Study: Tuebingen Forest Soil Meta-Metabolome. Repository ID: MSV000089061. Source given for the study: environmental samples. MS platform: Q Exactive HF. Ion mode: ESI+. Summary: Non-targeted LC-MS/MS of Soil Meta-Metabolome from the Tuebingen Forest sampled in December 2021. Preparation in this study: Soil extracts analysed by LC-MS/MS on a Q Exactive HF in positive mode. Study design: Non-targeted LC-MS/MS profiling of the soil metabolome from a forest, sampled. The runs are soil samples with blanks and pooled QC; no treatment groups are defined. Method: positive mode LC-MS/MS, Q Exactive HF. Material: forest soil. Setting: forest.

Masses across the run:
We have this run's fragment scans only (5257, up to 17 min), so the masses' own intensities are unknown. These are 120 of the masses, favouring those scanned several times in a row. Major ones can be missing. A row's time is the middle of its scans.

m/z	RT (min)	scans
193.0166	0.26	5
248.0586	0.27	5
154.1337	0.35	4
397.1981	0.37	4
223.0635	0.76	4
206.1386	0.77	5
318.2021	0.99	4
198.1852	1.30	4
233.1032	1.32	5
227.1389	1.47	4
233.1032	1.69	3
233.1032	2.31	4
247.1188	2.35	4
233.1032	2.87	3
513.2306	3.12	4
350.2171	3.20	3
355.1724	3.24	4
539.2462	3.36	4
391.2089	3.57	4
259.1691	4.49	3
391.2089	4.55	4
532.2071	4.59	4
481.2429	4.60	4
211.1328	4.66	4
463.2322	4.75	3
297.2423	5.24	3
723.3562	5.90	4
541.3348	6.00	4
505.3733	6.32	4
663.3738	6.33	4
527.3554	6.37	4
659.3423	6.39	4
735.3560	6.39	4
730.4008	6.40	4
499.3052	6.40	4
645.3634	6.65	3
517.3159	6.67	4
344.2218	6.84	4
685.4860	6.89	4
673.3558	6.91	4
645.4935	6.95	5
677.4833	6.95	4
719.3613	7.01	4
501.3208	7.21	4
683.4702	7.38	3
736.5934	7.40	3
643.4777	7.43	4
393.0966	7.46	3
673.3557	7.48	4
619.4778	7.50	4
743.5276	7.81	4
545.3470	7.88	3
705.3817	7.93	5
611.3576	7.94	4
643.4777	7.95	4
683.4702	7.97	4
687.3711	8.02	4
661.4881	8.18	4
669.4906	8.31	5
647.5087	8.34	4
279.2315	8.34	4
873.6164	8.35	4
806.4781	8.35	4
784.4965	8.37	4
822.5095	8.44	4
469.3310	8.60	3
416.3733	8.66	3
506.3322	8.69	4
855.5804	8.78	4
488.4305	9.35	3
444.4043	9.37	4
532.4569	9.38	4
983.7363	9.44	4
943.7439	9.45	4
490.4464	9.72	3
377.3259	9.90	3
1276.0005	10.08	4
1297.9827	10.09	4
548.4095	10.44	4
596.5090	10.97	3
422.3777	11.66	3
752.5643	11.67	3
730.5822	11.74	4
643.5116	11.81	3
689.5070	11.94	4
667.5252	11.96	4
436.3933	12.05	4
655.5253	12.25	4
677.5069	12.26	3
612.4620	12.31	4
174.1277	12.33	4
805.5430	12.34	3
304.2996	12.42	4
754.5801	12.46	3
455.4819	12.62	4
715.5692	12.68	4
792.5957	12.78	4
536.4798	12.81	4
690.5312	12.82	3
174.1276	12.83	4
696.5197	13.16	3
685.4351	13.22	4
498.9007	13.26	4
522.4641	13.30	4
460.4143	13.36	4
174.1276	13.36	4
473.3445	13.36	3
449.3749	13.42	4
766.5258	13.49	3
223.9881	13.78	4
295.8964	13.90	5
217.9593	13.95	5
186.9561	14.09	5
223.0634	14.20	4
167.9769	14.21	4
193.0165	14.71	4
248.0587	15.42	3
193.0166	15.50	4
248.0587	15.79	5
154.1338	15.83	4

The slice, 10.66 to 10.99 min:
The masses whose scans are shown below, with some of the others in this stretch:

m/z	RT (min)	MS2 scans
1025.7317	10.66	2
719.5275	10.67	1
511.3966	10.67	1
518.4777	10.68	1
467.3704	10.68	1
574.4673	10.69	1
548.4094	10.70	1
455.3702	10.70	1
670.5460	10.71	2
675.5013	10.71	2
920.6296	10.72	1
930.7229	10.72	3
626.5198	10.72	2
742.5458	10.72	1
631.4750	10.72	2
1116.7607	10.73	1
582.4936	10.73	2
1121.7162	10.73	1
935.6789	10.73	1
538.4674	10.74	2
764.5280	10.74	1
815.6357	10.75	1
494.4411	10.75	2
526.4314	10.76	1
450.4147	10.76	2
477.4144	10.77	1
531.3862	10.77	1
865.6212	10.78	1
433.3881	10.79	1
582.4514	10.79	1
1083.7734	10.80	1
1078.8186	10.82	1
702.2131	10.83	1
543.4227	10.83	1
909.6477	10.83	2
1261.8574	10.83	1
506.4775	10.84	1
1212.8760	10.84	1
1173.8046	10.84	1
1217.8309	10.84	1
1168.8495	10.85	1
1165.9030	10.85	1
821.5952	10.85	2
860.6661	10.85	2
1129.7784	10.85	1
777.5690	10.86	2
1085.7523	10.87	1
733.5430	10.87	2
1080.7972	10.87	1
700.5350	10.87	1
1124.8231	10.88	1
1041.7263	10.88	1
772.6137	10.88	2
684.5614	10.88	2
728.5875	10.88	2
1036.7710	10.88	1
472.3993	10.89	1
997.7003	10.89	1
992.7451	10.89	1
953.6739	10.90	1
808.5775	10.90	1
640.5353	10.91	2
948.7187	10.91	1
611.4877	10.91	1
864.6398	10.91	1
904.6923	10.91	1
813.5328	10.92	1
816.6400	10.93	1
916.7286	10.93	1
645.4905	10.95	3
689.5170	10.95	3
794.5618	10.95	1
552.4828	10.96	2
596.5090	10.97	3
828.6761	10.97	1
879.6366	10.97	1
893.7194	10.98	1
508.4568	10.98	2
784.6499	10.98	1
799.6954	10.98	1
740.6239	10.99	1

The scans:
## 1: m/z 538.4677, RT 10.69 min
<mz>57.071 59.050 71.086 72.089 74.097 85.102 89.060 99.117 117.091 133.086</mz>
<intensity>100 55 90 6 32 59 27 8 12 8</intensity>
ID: Ion formula C29H64NO7+; adduct and structure open. Likely class: Organooxygen compounds.
Fragment ions: m/z 57.071 C4H9+ | m/z 59.050 C3H7O+ | m/z 71.086 C5H11+ | m/z 85.102 C6H13+ | m/z 99.117 C7H15+ | m/z 117.091 C6H13O2+

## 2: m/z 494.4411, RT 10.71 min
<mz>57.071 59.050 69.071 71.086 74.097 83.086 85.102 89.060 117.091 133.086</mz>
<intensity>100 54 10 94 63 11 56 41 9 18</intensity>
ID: Ion formula C27H60NO6+; adduct and structure open.
Fragment ions: m/z 57.071 C4H9+ | m/z 59.050 C3H7O+ | m/z 69.071 C5H9+ | m/z 71.086 C5H11+ | m/z 83.086 C6H11+ | m/z 85.102 C6H13+ | m/z 117.091 C6H13O2+

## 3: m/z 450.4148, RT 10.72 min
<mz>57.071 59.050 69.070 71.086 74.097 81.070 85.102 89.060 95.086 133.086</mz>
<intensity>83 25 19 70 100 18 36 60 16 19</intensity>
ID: Ion formula probably C25H56NO5+. This scan alone may not settle the call.
Fragment ions: m/z 57.071 C4H9+ | m/z 59.050 C3H7O+ | m/z 69.070 C5H9+ | m/z 71.086 C5H11+ | m/z 81.070 C6H9+ | m/z 85.102 C6H13+ | m/z 95.086 C7H11+

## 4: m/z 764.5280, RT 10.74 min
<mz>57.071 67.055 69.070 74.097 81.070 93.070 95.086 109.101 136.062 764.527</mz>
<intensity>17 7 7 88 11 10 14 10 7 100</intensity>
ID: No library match. No formula scored well. Small ions: 136.062 C5H6N5+, 109.101 C8H13+, 95.086 C7H11+, 93.070 C7H9+, 69.070 C5H9+.

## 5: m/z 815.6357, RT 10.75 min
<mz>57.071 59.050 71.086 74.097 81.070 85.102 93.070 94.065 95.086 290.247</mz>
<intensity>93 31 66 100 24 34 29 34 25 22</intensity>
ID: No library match. No formula scored well. Small ions: 95.086 C7H11+, 94.065 C6H8N+, 93.070 C7H9+, 85.102 C6H13+, 81.070 C6H9+.

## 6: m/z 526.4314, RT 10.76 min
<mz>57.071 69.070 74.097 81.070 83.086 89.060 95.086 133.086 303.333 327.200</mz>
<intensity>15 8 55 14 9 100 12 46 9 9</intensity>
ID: Ion formula probably C27H60NO8+.
Fragment ions: m/z 57.071 C4H9+ | m/z 69.070 C5H9+ | m/z 81.070 C6H9+ | m/z 83.086 C6H11+ | m/z 95.086 C7H11+

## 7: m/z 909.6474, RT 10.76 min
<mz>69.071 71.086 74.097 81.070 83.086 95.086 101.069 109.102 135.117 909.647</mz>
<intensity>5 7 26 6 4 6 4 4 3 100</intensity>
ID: C46H94NaO15+; most likely C46H94O15 as [M+Na]+. No structure assigned. This ion alone may not settle the call.
Fragment ions: m/z 69.071 C5H9+ | m/z 71.086 C5H11+ | m/z 81.070 C6H9+ | m/z 83.086 C6H11+ | m/z 95.086 C7H11+ | m/z 109.102 C8H13+ | m/z 909.647 C46H94NaO15+ (precursor)

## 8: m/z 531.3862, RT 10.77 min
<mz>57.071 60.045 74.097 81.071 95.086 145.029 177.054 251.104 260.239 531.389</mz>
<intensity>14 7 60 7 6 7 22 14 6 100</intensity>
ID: Ion formula probably C27H56NaO8+. This ion alone may not settle the call.

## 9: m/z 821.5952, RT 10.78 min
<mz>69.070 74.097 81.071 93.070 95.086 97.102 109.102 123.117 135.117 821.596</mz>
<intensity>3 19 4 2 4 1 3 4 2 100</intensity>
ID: Ion formula probably C42H86NaO13+. This ion alone may not settle the call.

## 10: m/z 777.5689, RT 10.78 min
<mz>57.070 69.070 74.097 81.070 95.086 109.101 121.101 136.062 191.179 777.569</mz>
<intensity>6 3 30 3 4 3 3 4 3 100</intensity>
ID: Ion formula C40H82NaO12+; adduct and structure open. This ion alone may not settle the call.

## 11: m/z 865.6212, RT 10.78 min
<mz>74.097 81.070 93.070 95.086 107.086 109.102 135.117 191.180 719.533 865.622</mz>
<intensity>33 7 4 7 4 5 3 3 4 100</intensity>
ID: Ion formula probably C44H90NaO14+. This ion alone may not settle the call.

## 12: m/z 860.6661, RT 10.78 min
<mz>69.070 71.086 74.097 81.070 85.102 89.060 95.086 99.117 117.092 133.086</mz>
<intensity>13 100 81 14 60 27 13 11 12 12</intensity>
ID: Ion formula probably C44H94NO14+. This scan alone may not settle the call.
Fragment ions: m/z 69.070 C5H9+ | m/z 71.086 C5H11+ | m/z 81.070 C6H9+ | m/z 85.102 C6H13+ | m/z 89.060 C4H9O2+ | m/z 95.086 C7H11+ | m/z 99.117 C7H15+ | m/z 117.092 C6H13O2+

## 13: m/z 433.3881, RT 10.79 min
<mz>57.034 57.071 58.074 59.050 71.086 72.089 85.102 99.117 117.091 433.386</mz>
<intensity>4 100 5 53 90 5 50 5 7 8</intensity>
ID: C25H53O5+; most likely C25H52O5 as [M+H]+. No structure assigned. Likely class: Organooxygen compounds.
Possible structures for C25H52O5 [M+H]+ (probability): CCCCCCCCCCCCCOCC(C)OCC(C)OCC(C)OCC(C)O (in silico) 0.16 | none of these 0.84
Fragment ions: m/z 57.034 C3H5O+ | m/z 57.071 C4H9+ | m/z 59.050 C3H7O+ | m/z 71.086 C5H11+ | m/z 85.102 C6H13+ | m/z 99.117 C7H15+ | m/z 117.091 C6H13O2+ | m/z 433.386 C25H53O5+ (precursor)

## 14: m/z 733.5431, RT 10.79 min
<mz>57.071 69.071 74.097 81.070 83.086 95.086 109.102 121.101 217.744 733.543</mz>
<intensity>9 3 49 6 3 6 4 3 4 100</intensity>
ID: Ion formula C38H78NaO11+; adduct and structure open. This ion alone may not settle the call.

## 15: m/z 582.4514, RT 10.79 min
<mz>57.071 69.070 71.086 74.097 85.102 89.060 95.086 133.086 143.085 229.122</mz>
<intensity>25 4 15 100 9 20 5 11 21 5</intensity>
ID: Ion formula probably C37H60NO4+.
Fragment ions: m/z 57.071 C4H9+ | m/z 69.070 C5H9+ | m/z 71.086 C5H11+ | m/z 74.097 C4H12N+ | m/z 85.102 C6H13+ | m/z 95.086 C7H11+ | m/z 143.085 C11H11+ | m/z 229.122 C15H17O2+

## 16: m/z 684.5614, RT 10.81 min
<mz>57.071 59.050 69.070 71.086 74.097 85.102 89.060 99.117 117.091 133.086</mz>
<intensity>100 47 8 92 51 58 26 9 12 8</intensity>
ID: Ion formula C36H78NO10+; adduct and structure open.
Fragment ions: m/z 57.071 C4H9+ | m/z 59.050 C3H7O+ | m/z 69.070 C5H9+ | m/z 71.086 C5H11+ | m/z 85.102 C6H13+ | m/z 99.117 C7H15+ | m/z 117.091 C6H13O2+

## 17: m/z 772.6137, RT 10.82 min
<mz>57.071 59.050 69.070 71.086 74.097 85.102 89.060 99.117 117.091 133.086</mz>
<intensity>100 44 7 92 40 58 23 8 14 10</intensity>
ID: Ion formula C40H86NO12+; adduct and structure open.
Fragment ions: m/z 57.071 C4H9+ | m/z 59.050 C3H7O+ | m/z 69.070 C5H9+ | m/z 71.086 C5H11+ | m/z 85.102 C6H13+ | m/z 89.060 C4H9O2+ | m/z 99.117 C7H15+ | m/z 117.091 C6H13O2+

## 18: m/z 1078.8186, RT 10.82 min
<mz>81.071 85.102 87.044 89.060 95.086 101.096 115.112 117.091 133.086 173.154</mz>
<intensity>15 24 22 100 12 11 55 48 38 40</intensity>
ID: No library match. No formula scored well. Small ions: 173.154 C10H21O2+, 117.091 C6H13O2+, 115.112 C7H15O+, 101.096 C6H13O+, 95.086 C7H11+, 89.060 C4H9O2+, 87.044 C4H7O2+, 85.102 C6H13+. Commonly read as 89.060 (polyethylene glycol unit), though other structures fit.

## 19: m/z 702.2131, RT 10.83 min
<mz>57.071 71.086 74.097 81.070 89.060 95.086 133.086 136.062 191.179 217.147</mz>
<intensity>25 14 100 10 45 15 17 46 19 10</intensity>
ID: Reads as siloxane background ion. This scan alone may not settle the call.

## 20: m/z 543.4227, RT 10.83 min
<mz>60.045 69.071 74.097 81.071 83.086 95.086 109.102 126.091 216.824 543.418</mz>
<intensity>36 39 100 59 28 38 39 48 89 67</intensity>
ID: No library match. No formula scored well. Small ions: 126.091 C7H12NO+, 109.102 C8H13+, 95.086 C7H11+, 83.086 C6H11+.

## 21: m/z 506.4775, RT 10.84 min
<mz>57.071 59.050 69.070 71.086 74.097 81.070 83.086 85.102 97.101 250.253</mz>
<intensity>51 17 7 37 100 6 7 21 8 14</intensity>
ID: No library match. No formula scored well. Small ions: 97.101 C7H13+, 85.102 C6H13+, 83.086 C6H11+, 81.070 C6H9+.

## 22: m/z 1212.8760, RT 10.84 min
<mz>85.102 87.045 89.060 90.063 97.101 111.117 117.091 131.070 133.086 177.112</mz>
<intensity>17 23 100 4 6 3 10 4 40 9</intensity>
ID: [M+NH4]+ of C60H122O22; a weak lead is CCCCCCCCCCCCCCCCCCOCCOCCOCCOCCOCCOCCOCCOCCOCCOCCOCCOCCOCCOCCOCCOCCOCCOCCOCCOCCOCCO or something close to it.
Possible structures for C60H122O22 [M+NH4]+ (probability): CCCCCCCCCCCCCCCCCCOCCOCCOCCOCCOCCOCCOCCOCCOCCOCCOCCOCCOCCOCCOCCOCCOCCOCCOCCOCCOCCO 0.42 | none of these 0.58
Fragment ions: m/z 85.102 C6H13+ | m/z 87.045 C4H7O2+ | m/z 89.060 C4H9O2+ | m/z 97.101 C7H13+ | m/z 117.091 C6H13O2+ | m/z 131.070 C6H11O3+ | m/z 177.112 C8H17O4+

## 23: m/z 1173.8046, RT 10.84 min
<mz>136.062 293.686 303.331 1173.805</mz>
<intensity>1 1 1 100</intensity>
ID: Ion formula probably C58H118NaO21+. This ion alone may not settle the call.

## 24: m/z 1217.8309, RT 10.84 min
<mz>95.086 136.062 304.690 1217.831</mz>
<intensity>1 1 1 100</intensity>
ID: Elutes with scan 22, and together they fit one molecule, C60H122O22, as [M+NH4]+ there and [M+Na]+ here. So this ion is probably C60H122NaO22+.

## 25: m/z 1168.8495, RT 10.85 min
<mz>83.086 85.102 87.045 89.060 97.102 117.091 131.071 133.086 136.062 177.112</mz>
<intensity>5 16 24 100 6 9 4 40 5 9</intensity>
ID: [M+NH4]+ of C58H118O21; a weak lead is CCCCCCCCCCCCCCCCCCOCCOCCOCCOCCOCCOCCOCCOCCOCCOCCOCCOCCOCCOCCOCCOCCOCCOCCOCCOCCO or something close to it.
Fragment ions: m/z 83.086 C6H11+ | m/z 85.102 C6H13+ | m/z 87.045 C4H7O2+ | m/z 89.060 C4H9O2+ | m/z 97.102 C7H13+ | m/z 117.091 C6H13O2+ | m/z 131.071 C6H11O3+ | m/z 177.112 C8H17O4+

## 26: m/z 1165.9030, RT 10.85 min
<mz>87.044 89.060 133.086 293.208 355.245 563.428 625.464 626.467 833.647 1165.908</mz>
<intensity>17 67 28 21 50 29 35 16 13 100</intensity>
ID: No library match. No formula scored well. Small ions: 89.060 C4H9O2+, 87.044 C4H7O2+. Commonly read as 89.060 (polyethylene glycol unit), though other structures fit.

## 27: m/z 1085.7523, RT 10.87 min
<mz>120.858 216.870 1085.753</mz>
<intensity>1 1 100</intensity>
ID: Ion formula probably C54H110NaO19+. This ion alone may not settle the call.

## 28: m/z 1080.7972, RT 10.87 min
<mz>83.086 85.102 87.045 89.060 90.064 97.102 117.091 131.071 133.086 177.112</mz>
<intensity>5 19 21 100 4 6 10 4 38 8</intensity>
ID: C54H114NO19+; most likely C54H110O19 as [M+NH4]+. No structure assigned. Likely class: Organooxygen compounds.
Possible structures for C54H110O19 [M+NH4]+ (probability): CCCCCCCCCCCCCCCCCCOCCOCCOCCOCCOCCOCCOCCOCCOCCOCCOCCOCCOCCOCCOCCOCCOCCOCCO 0.48 | none of these 0.52
Fragment ions: m/z 83.086 C6H11+ | m/z 85.102 C6H13+ | m/z 87.045 C4H7O2+ | m/z 89.060 C4H9O2+ | m/z 97.102 C7H13+ | m/z 117.091 C6H13O2+ | m/z 131.071 C6H11O3+ | m/z 177.112 C8H17O4+

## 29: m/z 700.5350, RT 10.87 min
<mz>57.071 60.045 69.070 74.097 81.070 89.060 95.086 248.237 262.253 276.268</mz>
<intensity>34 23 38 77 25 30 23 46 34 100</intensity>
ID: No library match. No formula scored well. Small ions: 95.086 C7H11+, 89.060 C4H9O2+, 81.070 C6H9+. Commonly read as 89.060 (polyethylene glycol unit), though other structures fit.

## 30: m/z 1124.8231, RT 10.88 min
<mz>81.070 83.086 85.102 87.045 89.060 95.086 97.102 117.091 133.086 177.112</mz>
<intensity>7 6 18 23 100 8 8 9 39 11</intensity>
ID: C56H118NO20+; most likely C56H114O20 as [M+NH4]+. No structure assigned.
Possible structures for C56H114O20 [M+NH4]+ (probability): CCCCCCCCCCCCCCCCCCOCCOCCOCCOCCOCCOCCOCCOCCOCCOCCOCCOCCOCCOCCOCCOCCOCCOCCOCCO 0.41 | none of these 0.59
Fragment ions: m/z 81.070 C6H9+ | m/z 83.086 C6H11+ | m/z 85.102 C6H13+ | m/z 87.045 C4H7O2+ | m/z 89.060 C4H9O2+ | m/z 95.086 C7H11+ | m/z 97.102 C7H13+ | m/z 117.091 C6H13O2+ | m/z 177.112 C8H17O4+

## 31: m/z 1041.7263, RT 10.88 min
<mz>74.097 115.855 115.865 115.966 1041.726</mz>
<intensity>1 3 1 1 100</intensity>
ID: Ion formula probably C52H106NaO18+. This ion alone may not settle the call.

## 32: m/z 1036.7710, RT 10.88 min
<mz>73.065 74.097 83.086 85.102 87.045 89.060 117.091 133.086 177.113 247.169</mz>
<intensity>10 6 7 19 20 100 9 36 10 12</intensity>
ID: C52H110NO18+; most likely C52H106O18 as [M+NH4]+. No structure assigned.
Possible structures for C52H106O18 [M+NH4]+ (probability): CCCCCCCCCCCCCCCCCCOCCOCCOCCOCCOCCOCCOCCOCCOCCOCCOCCOCCOCCOCCOCCOCCOCCO 0.48 | none of these 0.52
Fragment ions: m/z 73.065 C4H9O+ | m/z 83.086 C6H11+ | m/z 85.102 C6H13+ | m/z 87.045 C4H7O2+ | m/z 89.060 C4H9O2+ | m/z 117.091 C6H13O2+ | m/z 177.113 C8H17O4+ | m/z 247.169 C16H23O2+

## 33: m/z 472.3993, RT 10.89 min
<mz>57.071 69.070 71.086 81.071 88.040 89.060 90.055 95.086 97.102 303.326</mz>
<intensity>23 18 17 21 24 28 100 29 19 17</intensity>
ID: C27H54NO5+; most likely C27H53NO5 as [M+H]+. No structure assigned.
Fragment ions: m/z 57.071 C4H9+ | m/z 69.070 C5H9+ | m/z 71.086 C5H11+ | m/z 81.071 C6H9+ | m/z 88.040 C3H6NO2+ | m/z 90.055 C3H8NO2+ | m/z 95.086 C7H11+ | m/z 97.102 C7H13+

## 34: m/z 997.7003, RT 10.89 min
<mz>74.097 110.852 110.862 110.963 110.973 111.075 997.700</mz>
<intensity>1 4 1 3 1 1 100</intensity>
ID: Ion formula C50H102NaO17+; adduct and structure open. This ion alone may not settle the call.

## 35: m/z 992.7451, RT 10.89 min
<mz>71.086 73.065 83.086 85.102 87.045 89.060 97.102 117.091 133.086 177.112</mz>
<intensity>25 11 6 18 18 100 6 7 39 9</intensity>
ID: [M+NH4]+ of C50H102O17; a weak lead is CCCCCCCCCCCCCCCCCCOCCOCCOCCOCCOCCOCCOCCOCCOCCOCCOCCOCCOCCOCCOCCOCCO or something close to it.
Fragment ions: m/z 71.086 C5H11+ | m/z 73.065 C4H9O+ | m/z 83.086 C6H11+ | m/z 85.102 C6H13+ | m/z 87.045 C4H7O2+ | m/z 89.060 C4H9O2+ | m/z 97.102 C7H13+ | m/z 117.091 C6H13O2+ | m/z 177.112 C8H17O4+

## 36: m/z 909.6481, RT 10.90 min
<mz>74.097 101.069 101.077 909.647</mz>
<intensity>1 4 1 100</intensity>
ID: Ion formula C46H94NaO15+; adduct and structure open. This ion alone may not settle the call.

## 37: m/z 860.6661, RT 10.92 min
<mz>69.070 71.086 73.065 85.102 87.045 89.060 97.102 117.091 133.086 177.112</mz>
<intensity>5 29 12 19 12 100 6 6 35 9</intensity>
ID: [M+NH4]+ of C44H90O14; a weak lead is CCCCCCCCCCCCCCCCCCOCCOCCOCCOCCOCCOCCOCCOCCOCCOCCOCCOCCOCCO or something close to it.
Fragment ions: m/z 69.070 C5H9+ | m/z 71.086 C5H11+ | m/z 73.065 C4H9O+ | m/z 85.102 C6H13+ | m/z 87.045 C4H7O2+ | m/z 89.060 C4H9O2+ | m/z 97.102 C7H13+ | m/z 117.091 C6H13O2+ | m/z 177.112 C8H17O4+

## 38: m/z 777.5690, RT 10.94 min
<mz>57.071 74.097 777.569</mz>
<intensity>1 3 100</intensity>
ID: Ion formula C40H82NaO12+; adduct and structure open. This ion alone may not settle the call.

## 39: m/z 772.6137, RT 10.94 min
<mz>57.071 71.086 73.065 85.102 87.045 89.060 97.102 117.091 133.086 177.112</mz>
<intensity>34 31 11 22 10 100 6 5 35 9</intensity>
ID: [M+NH4]+ of C40H82O12; a weak lead is CCCCCCCCCCCCCCCCCCOCCOCCOCCOCCOCCOCCOCCOCCOCCOCCOCCO or something close to it. Likely class: Organooxygen compounds.
Fragment ions: m/z 57.071 C4H9+ | m/z 71.086 C5H11+ | m/z 73.065 C4H9O+ | m/z 85.102 C6H13+ | m/z 87.045 C4H7O2+ | m/z 89.060 C4H9O2+ | m/z 97.102 C7H13+ | m/z 117.091 C6H13O2+ | m/z 177.112 C8H17O4+

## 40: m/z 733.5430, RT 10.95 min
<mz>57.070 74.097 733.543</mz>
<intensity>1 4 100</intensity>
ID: Ion formula C38H78NaO11+; adduct and structure open. This ion alone may not settle the call.

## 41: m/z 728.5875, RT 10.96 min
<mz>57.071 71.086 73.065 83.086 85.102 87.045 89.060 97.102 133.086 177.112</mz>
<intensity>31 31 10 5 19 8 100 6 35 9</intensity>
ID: [M+NH4]+ of C38H78O11; a weak lead is CCCCCCCCCCCCCCCCCCOCCOCCOCCOCCOCCOCCOCCOCCOCCOCCO or something close to it.
Fragment ions: m/z 57.071 C4H9+ | m/z 71.086 C5H11+ | m/z 73.065 C4H9O+ | m/z 83.086 C6H11+ | m/z 85.102 C6H13+ | m/z 87.045 C4H7O2+ | m/z 97.102 C7H13+

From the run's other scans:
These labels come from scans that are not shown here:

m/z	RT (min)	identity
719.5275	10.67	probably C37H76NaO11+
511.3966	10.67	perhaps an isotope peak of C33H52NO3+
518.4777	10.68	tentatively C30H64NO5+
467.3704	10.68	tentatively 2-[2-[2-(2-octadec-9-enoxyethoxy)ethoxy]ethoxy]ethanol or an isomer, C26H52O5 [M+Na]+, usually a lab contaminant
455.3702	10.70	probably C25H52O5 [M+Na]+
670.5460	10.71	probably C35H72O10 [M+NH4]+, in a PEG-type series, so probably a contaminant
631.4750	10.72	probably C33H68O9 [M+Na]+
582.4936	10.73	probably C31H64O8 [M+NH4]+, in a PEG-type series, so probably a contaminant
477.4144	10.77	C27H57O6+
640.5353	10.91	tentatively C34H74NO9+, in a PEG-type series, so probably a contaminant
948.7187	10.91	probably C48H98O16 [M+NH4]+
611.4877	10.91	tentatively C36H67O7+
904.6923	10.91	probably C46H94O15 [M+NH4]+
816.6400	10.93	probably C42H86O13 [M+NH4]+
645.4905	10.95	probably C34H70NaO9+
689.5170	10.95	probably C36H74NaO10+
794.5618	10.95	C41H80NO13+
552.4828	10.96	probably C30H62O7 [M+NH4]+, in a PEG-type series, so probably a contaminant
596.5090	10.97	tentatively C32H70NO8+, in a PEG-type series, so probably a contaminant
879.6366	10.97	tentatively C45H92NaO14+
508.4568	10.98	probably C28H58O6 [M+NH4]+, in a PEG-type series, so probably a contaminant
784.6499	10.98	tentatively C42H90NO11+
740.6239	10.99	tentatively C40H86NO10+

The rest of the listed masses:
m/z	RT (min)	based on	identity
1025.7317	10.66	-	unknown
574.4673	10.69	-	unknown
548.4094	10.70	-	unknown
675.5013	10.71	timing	probably [M+Na]+ of the molecule that gives 670.5460 (C35H72O10), in a PEG-type series, so probably a contaminant
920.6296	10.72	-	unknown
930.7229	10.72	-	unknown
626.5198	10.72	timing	probably [M+NH4]+ of the molecule that gives 631.4750 (C33H68O9)
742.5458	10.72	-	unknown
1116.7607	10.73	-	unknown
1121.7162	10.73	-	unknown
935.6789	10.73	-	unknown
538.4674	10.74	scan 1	C29H64NO7+, in a PEG-type series, so probably a contaminant
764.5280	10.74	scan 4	unknown
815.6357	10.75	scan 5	unknown
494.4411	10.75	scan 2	C27H60NO6+, in a PEG-type series, so probably a contaminant
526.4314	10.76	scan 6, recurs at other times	tentatively C27H60NO8+ (perhaps background, or a peak's tail)
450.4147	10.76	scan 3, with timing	probably [M+NH4]+ of the molecule that gives 433.3881 (C25H52O5)
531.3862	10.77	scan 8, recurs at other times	tentatively C27H56NaO8+ (perhaps background, or a peak's tail)
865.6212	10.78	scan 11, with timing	probably [M+Na]+ of the molecule that gives 860.6661 (C44H90O14), usually a lab contaminant
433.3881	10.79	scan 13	probably C25H52O5 [M+H]+
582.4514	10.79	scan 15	tentatively C37H60NO4+
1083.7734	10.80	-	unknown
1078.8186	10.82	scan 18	unknown
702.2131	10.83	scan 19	probably a siloxane background ion
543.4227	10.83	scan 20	unknown
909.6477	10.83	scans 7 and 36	probably C46H94O15 [M+Na]+
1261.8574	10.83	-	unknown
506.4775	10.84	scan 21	unknown
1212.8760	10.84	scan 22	tentatively CCCCCCCCCCCCCCCCCCOCCOCCOCCOCCOCCOCCOCCOCCOCCOCCOCCOCCOCCOCCOCCOCCOCCOCCOCCOCCOCCO or an isomer, C60H122O22 [M+NH4]+, usually a lab contaminant
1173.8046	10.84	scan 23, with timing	probably [M+Na]+ of the molecule that gives 1168.8495 (C58H118O21), usually a lab contaminant
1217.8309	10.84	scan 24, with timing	probably [M+Na]+ of the molecule that gives 1212.8760 (C60H122O22), usually a lab contaminant
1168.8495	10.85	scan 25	tentatively CCCCCCCCCCCCCCCCCCOCCOCCOCCOCCOCCOCCOCCOCCOCCOCCOCCOCCOCCOCCOCCOCCOCCOCCOCCOCCO or an isomer, C58H118O21 [M+NH4]+, usually a lab contaminant
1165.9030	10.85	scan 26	unknown
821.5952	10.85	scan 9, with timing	probably [M+Na]+ of the molecule that gives 816.6400 (C42H86O13)
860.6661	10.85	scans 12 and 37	tentatively CCCCCCCCCCCCCCCCCCOCCOCCOCCOCCOCCOCCOCCOCCOCCOCCOCCOCCOCCO or an isomer, C44H90O14 [M+NH4]+, usually a lab contaminant
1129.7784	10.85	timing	probably [M+Na]+ of the molecule that gives 1124.8231 (C56H114O20)
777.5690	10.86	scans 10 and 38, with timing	probably [M+Na]+ of the molecule that gives 772.6137 (C40H82O12), usually a lab contaminant
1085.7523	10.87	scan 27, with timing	probably [M+Na]+ of the molecule that gives 1080.7972 (C54H110O19)
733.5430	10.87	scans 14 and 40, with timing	probably [M+Na]+ of the molecule that gives 728.5875 (C38H78O11), usually a lab contaminant
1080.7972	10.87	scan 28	probably C54H110O19 [M+NH4]+
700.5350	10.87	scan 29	unknown
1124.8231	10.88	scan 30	probably C56H114O20 [M+NH4]+
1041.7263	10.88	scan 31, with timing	probably [M+Na]+ of the molecule that gives 1036.7710 (C52H106O18)
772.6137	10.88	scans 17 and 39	tentatively CCCCCCCCCCCCCCCCCCOCCOCCOCCOCCOCCOCCOCCOCCOCCOCCOCCO or an isomer, C40H82O12 [M+NH4]+, usually a lab contaminant
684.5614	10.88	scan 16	C36H78NO10+, in a PEG-type series, so probably a contaminant
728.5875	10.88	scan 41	tentatively CCCCCCCCCCCCCCCCCCOCCOCCOCCOCCOCCOCCOCCOCCOCCOCCO or an isomer, C38H78O11 [M+NH4]+, usually a lab contaminant
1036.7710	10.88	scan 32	probably C52H106O18 [M+NH4]+
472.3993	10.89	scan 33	probably C27H53NO5 [M+H]+
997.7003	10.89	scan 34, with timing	probably [M+Na]+ of the molecule that gives 992.7451 (C50H102O17), usually a lab contaminant
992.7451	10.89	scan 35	tentatively CCCCCCCCCCCCCCCCCCOCCOCCOCCOCCOCCOCCOCCOCCOCCOCCOCCOCCOCCOCCOCCOCCO or an isomer, C50H102O17 [M+NH4]+, usually a lab contaminant
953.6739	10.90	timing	probably [M+Na]+ of the molecule that gives 948.7187 (C48H98O16)
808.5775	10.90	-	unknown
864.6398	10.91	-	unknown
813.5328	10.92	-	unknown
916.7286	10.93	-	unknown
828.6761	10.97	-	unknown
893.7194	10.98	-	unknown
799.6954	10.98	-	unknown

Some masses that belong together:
- At 10.71 min, 2 masses probably come from one molecule, C35H72O10, in a PEG-type series, so probably a contaminant: 670.5460 [M+NH4]+ and 675.5013 [M+Na]+.
- At 10.72 min, 2 masses probably come from one molecule, C33H68O9: 631.4750 [M+Na]+ and 626.5198 [M+NH4]+.
- At 10.79 min, 2 masses probably come from one molecule, C25H52O5: 433.3881 [M+H]+ and 450.4147 [M+NH4]+.
- At 10.84 min, 2 masses probably come from one molecule, tentatively CCCCCCCCCCCCCCCCCCOCCOCCOCCOCCOCCOCCOCCOCCOCCOCCOCCOCCOCCOCCOCCOCCOCCOCCOCCOCCOCCO or an isomer (C60H122O22), usually a lab contaminant: 1212.8760 [M+NH4]+ and 1217.8309 [M+Na]+.
- At 10.85 min, 2 masses probably come from one molecule, tentatively CCCCCCCCCCCCCCCCCCOCCOCCOCCOCCOCCOCCOCCOCCOCCOCCOCCOCCOCCOCCOCCOCCOCCOCCOCCOCCO or an isomer (C58H118O21), usually a lab contaminant: 1168.8495 [M+NH4]+ and 1173.8046 [M+Na]+.
- At 10.85 min, 2 masses probably come from one molecule, tentatively CCCCCCCCCCCCCCCCCCOCCOCCOCCOCCOCCOCCOCCOCCOCCOCCOCCOCCOCCO or an isomer (C44H90O14), usually a lab contaminant: 860.6661 [M+NH4]+ and 865.6212 [M+Na]+.
- At 10.87 min, 2 masses probably come from one molecule, C54H110O19: 1080.7972 [M+NH4]+ and 1085.7523 [M+Na]+.
- At 10.88 min, 2 masses probably come from one molecule, C56H114O20: 1124.8231 [M+NH4]+ and 1129.7784 [M+Na]+.
- At 10.88 min, 2 masses probably come from one molecule, tentatively CCCCCCCCCCCCCCCCCCOCCOCCOCCOCCOCCOCCOCCOCCOCCOCCOCCO or an isomer (C40H82O12), usually a lab contaminant: 772.6137 [M+NH4]+ and 777.5690 [M+Na]+.
- At 10.88 min, 2 masses probably come from one molecule, tentatively CCCCCCCCCCCCCCCCCCOCCOCCOCCOCCOCCOCCOCCOCCOCCOCCO or an isomer (C38H78O11), usually a lab contaminant: 728.5875 [M+NH4]+ and 733.5430 [M+Na]+.
- At 10.88 min, 2 masses probably come from one molecule, C52H106O18: 1036.7710 [M+NH4]+ and 1041.7263 [M+Na]+.
- At 10.89 min, 2 masses probably come from one molecule, tentatively CCCCCCCCCCCCCCCCCCOCCOCCOCCOCCOCCOCCOCCOCCOCCOCCOCCOCCOCCOCCOCCOCCO or an isomer (C50H102O17), usually a lab contaminant: 992.7451 [M+NH4]+ and 997.7003 [M+Na]+.
- At 10.91 min, 2 masses probably come from one molecule, C48H98O16: 948.7187 [M+NH4]+ and 953.6739 [M+Na]+.
- At 10.93 min, 2 masses probably come from one molecule, C42H86O13: 816.6400 [M+NH4]+ and 821.5952 [M+Na]+.